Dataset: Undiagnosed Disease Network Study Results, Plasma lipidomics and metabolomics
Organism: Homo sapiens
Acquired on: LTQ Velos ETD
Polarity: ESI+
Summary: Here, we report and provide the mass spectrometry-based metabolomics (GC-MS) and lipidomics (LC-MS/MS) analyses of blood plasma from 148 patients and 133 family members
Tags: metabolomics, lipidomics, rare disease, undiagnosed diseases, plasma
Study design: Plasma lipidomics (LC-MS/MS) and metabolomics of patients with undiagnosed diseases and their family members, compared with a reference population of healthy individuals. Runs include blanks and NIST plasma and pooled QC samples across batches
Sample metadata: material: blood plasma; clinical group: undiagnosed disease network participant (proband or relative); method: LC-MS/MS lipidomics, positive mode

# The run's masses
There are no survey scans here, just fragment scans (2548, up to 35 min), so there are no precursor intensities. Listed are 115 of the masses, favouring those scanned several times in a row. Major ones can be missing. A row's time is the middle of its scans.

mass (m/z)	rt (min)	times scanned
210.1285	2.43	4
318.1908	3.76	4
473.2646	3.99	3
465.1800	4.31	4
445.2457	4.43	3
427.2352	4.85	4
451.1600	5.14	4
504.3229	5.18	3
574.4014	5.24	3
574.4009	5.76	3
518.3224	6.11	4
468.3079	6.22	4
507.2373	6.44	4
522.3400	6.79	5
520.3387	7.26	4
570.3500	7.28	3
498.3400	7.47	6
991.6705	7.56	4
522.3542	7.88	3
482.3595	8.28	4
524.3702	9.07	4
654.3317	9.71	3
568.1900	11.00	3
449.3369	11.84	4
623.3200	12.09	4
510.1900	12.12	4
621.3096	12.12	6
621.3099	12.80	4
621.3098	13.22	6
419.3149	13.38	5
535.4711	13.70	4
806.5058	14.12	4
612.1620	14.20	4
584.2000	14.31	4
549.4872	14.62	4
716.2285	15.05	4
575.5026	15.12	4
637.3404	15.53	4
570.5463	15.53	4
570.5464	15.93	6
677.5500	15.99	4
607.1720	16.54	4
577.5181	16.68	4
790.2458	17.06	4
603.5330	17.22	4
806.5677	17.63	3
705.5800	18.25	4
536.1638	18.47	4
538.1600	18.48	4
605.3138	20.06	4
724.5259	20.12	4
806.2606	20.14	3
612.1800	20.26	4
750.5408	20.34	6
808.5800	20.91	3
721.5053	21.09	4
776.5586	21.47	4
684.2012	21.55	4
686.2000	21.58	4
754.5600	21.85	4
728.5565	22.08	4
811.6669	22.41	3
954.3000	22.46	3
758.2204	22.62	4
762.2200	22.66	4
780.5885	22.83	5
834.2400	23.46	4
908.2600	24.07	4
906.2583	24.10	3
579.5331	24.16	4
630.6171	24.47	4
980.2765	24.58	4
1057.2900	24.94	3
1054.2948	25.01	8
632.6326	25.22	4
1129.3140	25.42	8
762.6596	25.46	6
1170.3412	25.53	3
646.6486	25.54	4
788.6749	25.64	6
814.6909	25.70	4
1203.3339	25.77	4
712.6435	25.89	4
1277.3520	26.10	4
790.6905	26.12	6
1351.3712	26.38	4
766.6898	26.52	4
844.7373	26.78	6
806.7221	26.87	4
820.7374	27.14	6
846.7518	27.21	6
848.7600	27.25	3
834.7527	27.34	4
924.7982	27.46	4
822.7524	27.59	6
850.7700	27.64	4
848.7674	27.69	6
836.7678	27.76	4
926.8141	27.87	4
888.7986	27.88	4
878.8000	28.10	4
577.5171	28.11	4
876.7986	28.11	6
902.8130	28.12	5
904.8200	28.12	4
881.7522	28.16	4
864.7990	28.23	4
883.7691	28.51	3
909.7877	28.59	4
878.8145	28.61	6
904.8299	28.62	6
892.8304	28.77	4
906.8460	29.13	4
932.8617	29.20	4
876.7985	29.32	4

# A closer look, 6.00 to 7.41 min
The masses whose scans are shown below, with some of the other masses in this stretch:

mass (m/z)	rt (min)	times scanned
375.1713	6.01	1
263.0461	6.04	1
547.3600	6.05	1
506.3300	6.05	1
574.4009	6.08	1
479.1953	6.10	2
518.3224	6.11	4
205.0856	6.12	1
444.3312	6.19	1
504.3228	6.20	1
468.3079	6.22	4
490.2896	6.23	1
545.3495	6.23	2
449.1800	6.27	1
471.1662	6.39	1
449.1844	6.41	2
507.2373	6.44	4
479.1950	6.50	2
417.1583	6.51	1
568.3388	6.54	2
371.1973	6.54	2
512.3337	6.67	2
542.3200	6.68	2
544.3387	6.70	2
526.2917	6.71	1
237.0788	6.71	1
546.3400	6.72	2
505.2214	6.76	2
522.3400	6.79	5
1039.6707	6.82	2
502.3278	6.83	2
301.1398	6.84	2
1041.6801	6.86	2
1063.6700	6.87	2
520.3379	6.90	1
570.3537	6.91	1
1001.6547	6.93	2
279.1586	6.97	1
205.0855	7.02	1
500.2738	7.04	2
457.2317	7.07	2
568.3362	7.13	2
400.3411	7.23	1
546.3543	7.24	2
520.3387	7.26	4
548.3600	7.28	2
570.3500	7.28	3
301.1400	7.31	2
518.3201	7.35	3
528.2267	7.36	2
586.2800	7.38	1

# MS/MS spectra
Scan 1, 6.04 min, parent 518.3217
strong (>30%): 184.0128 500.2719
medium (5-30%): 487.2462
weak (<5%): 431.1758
Composition C26H49NO7P+; not identified further. A better scan would help confirm this. Much of the strong signal is not assigned to this ion.

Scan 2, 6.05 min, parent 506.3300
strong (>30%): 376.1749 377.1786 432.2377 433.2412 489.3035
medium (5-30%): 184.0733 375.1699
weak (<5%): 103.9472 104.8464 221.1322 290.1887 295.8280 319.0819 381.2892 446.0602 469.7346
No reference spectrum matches. Ranked ion formulas (unconfirmed): C29H48NO4S+ 0.09. Losses from the precursor: NH3 to 489.3035.

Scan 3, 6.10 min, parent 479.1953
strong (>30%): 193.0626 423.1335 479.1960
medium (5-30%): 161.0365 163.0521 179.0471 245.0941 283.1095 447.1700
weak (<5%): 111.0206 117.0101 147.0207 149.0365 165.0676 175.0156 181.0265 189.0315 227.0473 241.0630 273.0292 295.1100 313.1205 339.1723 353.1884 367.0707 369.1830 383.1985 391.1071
Best ion formula, uncertain: C21H37O8P2+.
Annotated peaks:
479.1960: precursor
447.1700: C20H33O7P2+
423.1335: C17H29O8P2+
391.1071: C16H25O7P2+
369.1830: C19H30O5P+
367.0707: C13H21O8P2+
313.1205: C15H22O5P+
283.1095: C14H20O4P+
273.0292: C7H15O7P2+
245.0941: C11H18O4P+
227.0473: C10H12O4P+
193.0626: C7H14O4P+
189.0315: C7H10O4P+
179.0471: C6H12O4P+
165.0676: C6H14O3P+
163.0521: C6H12O3P+
161.0365: C6H10O3P+
149.0365: C5H10O3P+

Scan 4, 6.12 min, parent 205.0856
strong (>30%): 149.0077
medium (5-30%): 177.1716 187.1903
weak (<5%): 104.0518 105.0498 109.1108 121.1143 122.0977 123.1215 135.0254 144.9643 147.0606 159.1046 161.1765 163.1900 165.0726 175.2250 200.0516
Best ion formula, uncertain: C12H13O3+. A better scan would help confirm this. Much of the strong signal is not assigned to this ion.

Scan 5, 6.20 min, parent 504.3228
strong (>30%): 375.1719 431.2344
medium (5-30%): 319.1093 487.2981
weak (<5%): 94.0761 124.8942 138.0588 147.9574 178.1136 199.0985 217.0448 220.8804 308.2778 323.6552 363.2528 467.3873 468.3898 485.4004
Best ion formula, uncertain: C29H47NO4P+.
Annotated peaks:
487.2981: C29H44O4P+
431.2344: C25H36O4P+
375.1719: C21H28O4P+
319.1093: C17H20O4P+
Possible structures for C29H43O4P [M+NH4]+ (probability):
47% CC(C)(C)c1cc2c(c(C(C)(C)C)c1)OP(=O)(O)Oc1c(cc(C(C)(C)C)cc1C(C)(C)C)C2
53% none of these

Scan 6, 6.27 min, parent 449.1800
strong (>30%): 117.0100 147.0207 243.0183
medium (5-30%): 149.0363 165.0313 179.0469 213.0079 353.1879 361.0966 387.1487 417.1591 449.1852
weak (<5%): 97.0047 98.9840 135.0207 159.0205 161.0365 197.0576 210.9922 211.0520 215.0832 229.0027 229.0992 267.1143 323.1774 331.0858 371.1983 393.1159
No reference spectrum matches. Ranked ion formulas (unconfirmed): C20H31N2NaO6P+ 0.46.

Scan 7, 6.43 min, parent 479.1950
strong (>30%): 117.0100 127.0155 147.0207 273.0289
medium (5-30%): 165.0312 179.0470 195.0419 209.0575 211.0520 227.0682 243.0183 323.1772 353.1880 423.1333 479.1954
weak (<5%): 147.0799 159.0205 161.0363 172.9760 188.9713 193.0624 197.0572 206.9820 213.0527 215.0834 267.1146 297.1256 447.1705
Ion C21H37O8P2+, likely [M+H]+ of C21H36O8P2; structure open.
Annotated peaks:
479.1954: precursor
423.1333: C17H29O8P2+
353.1880: C19H30O4P+
323.1772: C18H28O3P+
273.0289: C7H15O7P2+
243.0183: C6H13O6P2+
211.0520: C10H12O3P+
209.0575: C7H14O5P+
206.9820: C2H9O7P2+
195.0419: C6H12O5P+
179.0470: C6H12O4P+
165.0312: C5H10O4P+
159.0205: C6H8O3P+
147.0207: C5H8O3P+
127.0155: C2H8O4P+
Possible structures for C21H36O8P2 [M+H]+ (probability):
13% COP(=O)(OC)OCC1(CO)COP(Oc2ccc(C(C)(C)C)cc2C(C)(C)C)OC1 (in silico)
87% none of these

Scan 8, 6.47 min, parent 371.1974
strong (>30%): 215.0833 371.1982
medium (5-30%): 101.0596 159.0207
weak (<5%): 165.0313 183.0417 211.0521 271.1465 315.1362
Reads as metal adduct ion.

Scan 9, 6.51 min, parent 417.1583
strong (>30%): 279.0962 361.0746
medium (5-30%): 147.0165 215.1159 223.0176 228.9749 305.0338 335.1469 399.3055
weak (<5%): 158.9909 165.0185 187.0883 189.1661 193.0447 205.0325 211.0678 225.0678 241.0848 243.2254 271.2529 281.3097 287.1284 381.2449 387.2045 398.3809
Best ion formula, uncertain: C19H31O6P2+. A better scan would help confirm this. Much of the strong signal is not assigned to this ion.

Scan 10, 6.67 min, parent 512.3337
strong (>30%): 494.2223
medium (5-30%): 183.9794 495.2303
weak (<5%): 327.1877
Composition C24H51NO8P+; not identified further. A better scan would help confirm this. Much of the strong signal is not assigned to this ion.

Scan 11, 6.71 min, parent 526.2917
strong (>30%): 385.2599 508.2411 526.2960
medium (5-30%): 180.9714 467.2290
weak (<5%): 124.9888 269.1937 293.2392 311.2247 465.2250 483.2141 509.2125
Best ion formula, uncertain: C30H36N7O2+. A better scan would help confirm this. Much of the strong signal is not assigned to this ion.

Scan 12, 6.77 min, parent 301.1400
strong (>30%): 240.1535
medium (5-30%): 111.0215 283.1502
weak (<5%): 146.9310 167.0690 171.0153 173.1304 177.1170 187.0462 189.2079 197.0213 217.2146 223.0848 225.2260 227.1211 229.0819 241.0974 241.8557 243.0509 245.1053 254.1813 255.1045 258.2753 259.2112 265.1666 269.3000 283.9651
Composition C16H22NaO4+; not identified further. Another ion of the same compound would help confirm this. Much of the strong signal is not assigned to this ion.

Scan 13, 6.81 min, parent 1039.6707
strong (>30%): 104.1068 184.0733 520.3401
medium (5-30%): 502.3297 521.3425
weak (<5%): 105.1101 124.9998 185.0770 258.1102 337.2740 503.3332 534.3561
Best ion formula, uncertain: C52H101N2O14P2+.
Annotated peaks:
184.0733: C5H15NO4P+
104.1068: C5H14NO+

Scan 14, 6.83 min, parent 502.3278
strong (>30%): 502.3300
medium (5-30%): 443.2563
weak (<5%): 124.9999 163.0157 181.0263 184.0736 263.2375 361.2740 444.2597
Best ion formula, uncertain: C26H49NO6P+.
Annotated peaks:
502.3300: precursor
443.2563: C23H40O6P+
361.2740: C23H37O3+
184.0736: C5H15NO4P+
181.0263: C5H10O5P+
163.0157: C5H8O4P+
124.9999: C2H6O4P+

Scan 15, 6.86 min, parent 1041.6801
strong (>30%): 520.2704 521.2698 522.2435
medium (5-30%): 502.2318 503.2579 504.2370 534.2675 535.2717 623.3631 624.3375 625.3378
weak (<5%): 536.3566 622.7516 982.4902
Best ion formula, uncertain: C52H101N2O14P2+. The selected precursor is its M+2 isotope peak.

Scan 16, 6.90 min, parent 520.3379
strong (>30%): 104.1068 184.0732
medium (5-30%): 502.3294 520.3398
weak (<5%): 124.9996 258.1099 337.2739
lysophosphatidylcholine; LPC 18:2; C26H50NO7P; [M+H]+.
Annotated peaks:
520.3398: precursor
502.3294: C26H49NO6P+
184.0732: C5H15NO4P+
104.1068: C5H14NO+

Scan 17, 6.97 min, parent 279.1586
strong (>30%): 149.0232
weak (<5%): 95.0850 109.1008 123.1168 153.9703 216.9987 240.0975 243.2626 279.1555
Tentatively Dibutyl phthalate, CCCCOC(=O)c1ccccc1C(=O)OCCCC or a related isomer (C16H22O4, [M+H]+).
Annotated peaks:
149.0232: C8H5O3+

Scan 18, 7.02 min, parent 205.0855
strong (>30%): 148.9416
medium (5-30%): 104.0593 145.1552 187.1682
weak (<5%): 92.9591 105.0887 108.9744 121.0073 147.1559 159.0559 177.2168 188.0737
Best ion formula, uncertain: C12H13O3+. A better scan would help confirm this. Much of the strong signal is not assigned to this ion.

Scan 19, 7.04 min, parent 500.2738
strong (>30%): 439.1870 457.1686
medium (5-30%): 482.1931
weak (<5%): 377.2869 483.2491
Composition C23H44NNaO7P+; not identified further. A better scan would help confirm this. Much of the strong signal is not assigned to this ion.

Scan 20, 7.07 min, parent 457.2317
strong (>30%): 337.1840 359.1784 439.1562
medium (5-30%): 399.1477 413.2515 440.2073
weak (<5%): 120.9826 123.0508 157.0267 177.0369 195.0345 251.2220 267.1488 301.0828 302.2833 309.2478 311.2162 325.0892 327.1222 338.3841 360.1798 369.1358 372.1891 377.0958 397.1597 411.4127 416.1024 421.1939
Composition C21H39NaO7P+; not identified further. A better scan would help confirm this. Much of the strong signal is not assigned to this ion.

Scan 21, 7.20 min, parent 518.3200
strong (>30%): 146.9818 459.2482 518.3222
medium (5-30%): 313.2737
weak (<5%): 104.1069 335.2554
Tentatively the lipid LPC 16:0 (C24H50NO7P, [M+Na]+).
Annotated peaks:
518.3222: precursor
459.2482: C21H41NaO7P+
313.2737: C19H37O3+
146.9818: C2H5NaO4P+

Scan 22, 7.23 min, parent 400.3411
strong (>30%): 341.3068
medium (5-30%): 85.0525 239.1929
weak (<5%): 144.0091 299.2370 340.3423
Composition C23H46NO4+; not identified further. A better scan would help confirm this.

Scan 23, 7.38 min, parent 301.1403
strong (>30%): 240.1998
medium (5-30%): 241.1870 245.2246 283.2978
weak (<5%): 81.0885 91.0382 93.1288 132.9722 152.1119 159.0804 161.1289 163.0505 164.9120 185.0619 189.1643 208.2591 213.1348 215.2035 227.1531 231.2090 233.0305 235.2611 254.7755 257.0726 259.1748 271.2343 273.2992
Composition C16H22NaO4+; not identified further. Another ion of the same compound would help confirm this.

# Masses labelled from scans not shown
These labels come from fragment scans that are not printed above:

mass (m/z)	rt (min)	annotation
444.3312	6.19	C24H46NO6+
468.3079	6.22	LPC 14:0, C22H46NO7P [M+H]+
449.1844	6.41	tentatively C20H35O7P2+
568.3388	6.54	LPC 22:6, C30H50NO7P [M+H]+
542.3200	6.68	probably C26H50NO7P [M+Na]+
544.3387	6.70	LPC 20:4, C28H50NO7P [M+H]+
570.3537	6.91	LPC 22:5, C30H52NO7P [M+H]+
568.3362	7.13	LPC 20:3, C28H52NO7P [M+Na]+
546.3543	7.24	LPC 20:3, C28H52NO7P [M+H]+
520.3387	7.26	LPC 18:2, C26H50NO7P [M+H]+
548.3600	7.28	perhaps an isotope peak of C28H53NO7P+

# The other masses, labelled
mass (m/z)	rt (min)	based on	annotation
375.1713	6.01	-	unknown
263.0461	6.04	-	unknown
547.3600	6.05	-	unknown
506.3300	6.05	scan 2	unknown
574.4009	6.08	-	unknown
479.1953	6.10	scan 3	tentatively C21H37O8P2+
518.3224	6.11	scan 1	probably C26H49NO7P+ (the spectrum may be mixed)
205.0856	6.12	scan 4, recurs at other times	tentatively C12H13O3+ (the spectrum may be mixed) (perhaps background, or a peak's tail)
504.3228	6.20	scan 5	tentatively C29H47NO4P+
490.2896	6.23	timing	probably [M+Na]+ of the molecule that gives 468.3079 (LPC 14:0)
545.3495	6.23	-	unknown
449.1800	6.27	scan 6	unknown
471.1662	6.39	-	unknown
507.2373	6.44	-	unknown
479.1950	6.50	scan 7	probably C21H36O8P2 [M+H]+
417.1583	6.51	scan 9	tentatively C19H31O6P2+ (the spectrum may be mixed)
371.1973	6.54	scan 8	probably a metal adduct ion
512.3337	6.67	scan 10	probably C24H51NO8P+ (the spectrum may be mixed)
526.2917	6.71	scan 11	tentatively C30H36N7O2+ (the spectrum may be mixed)
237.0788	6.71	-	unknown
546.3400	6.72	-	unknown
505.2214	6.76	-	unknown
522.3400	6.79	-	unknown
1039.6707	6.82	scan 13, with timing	probably [2M+H]+ of the molecule that gives 520.3379 (LPC 18:2)
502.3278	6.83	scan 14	tentatively C26H49NO6P+
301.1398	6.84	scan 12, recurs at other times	probably C16H22NaO4+ (the spectrum may be mixed) (perhaps background, or a peak's tail)
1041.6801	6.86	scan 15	perhaps an isotope peak of C52H101N2O14P2+
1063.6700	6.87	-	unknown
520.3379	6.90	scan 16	LPC 18:2, C26H50NO7P [M+H]+
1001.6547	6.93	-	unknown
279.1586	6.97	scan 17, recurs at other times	tentatively Dibutyl phthalate or an isomer, C16H22O4 [M+H]+, usually a lab contaminant (perhaps background, or a peak's tail)
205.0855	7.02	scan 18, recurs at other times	tentatively C12H13O3+ (the spectrum may be mixed) (perhaps background, or a peak's tail)
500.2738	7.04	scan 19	probably C23H44NNaO7P+ (the spectrum may be mixed)
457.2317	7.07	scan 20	probably C21H39NaO7P+ (the spectrum may be mixed)
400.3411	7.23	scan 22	probably C23H46NO4+
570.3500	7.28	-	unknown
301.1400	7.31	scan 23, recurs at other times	probably C16H22NaO4+ (perhaps background, or a peak's tail)
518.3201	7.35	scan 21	tentatively LPC 16:0, C24H50NO7P [M+Na]+
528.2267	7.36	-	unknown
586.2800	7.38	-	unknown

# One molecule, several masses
- At 6.22 min, 2 masses probably come from one molecule, LPC 14:0 (C22H46NO7P): 468.3079 [M+H]+ and 490.2896 [M+Na]+.
- At 6.90 min, 2 masses probably come from one molecule, LPC 18:2 (C26H50NO7P): 520.3379 [M+H]+ and 1039.6707 [2M+H]+.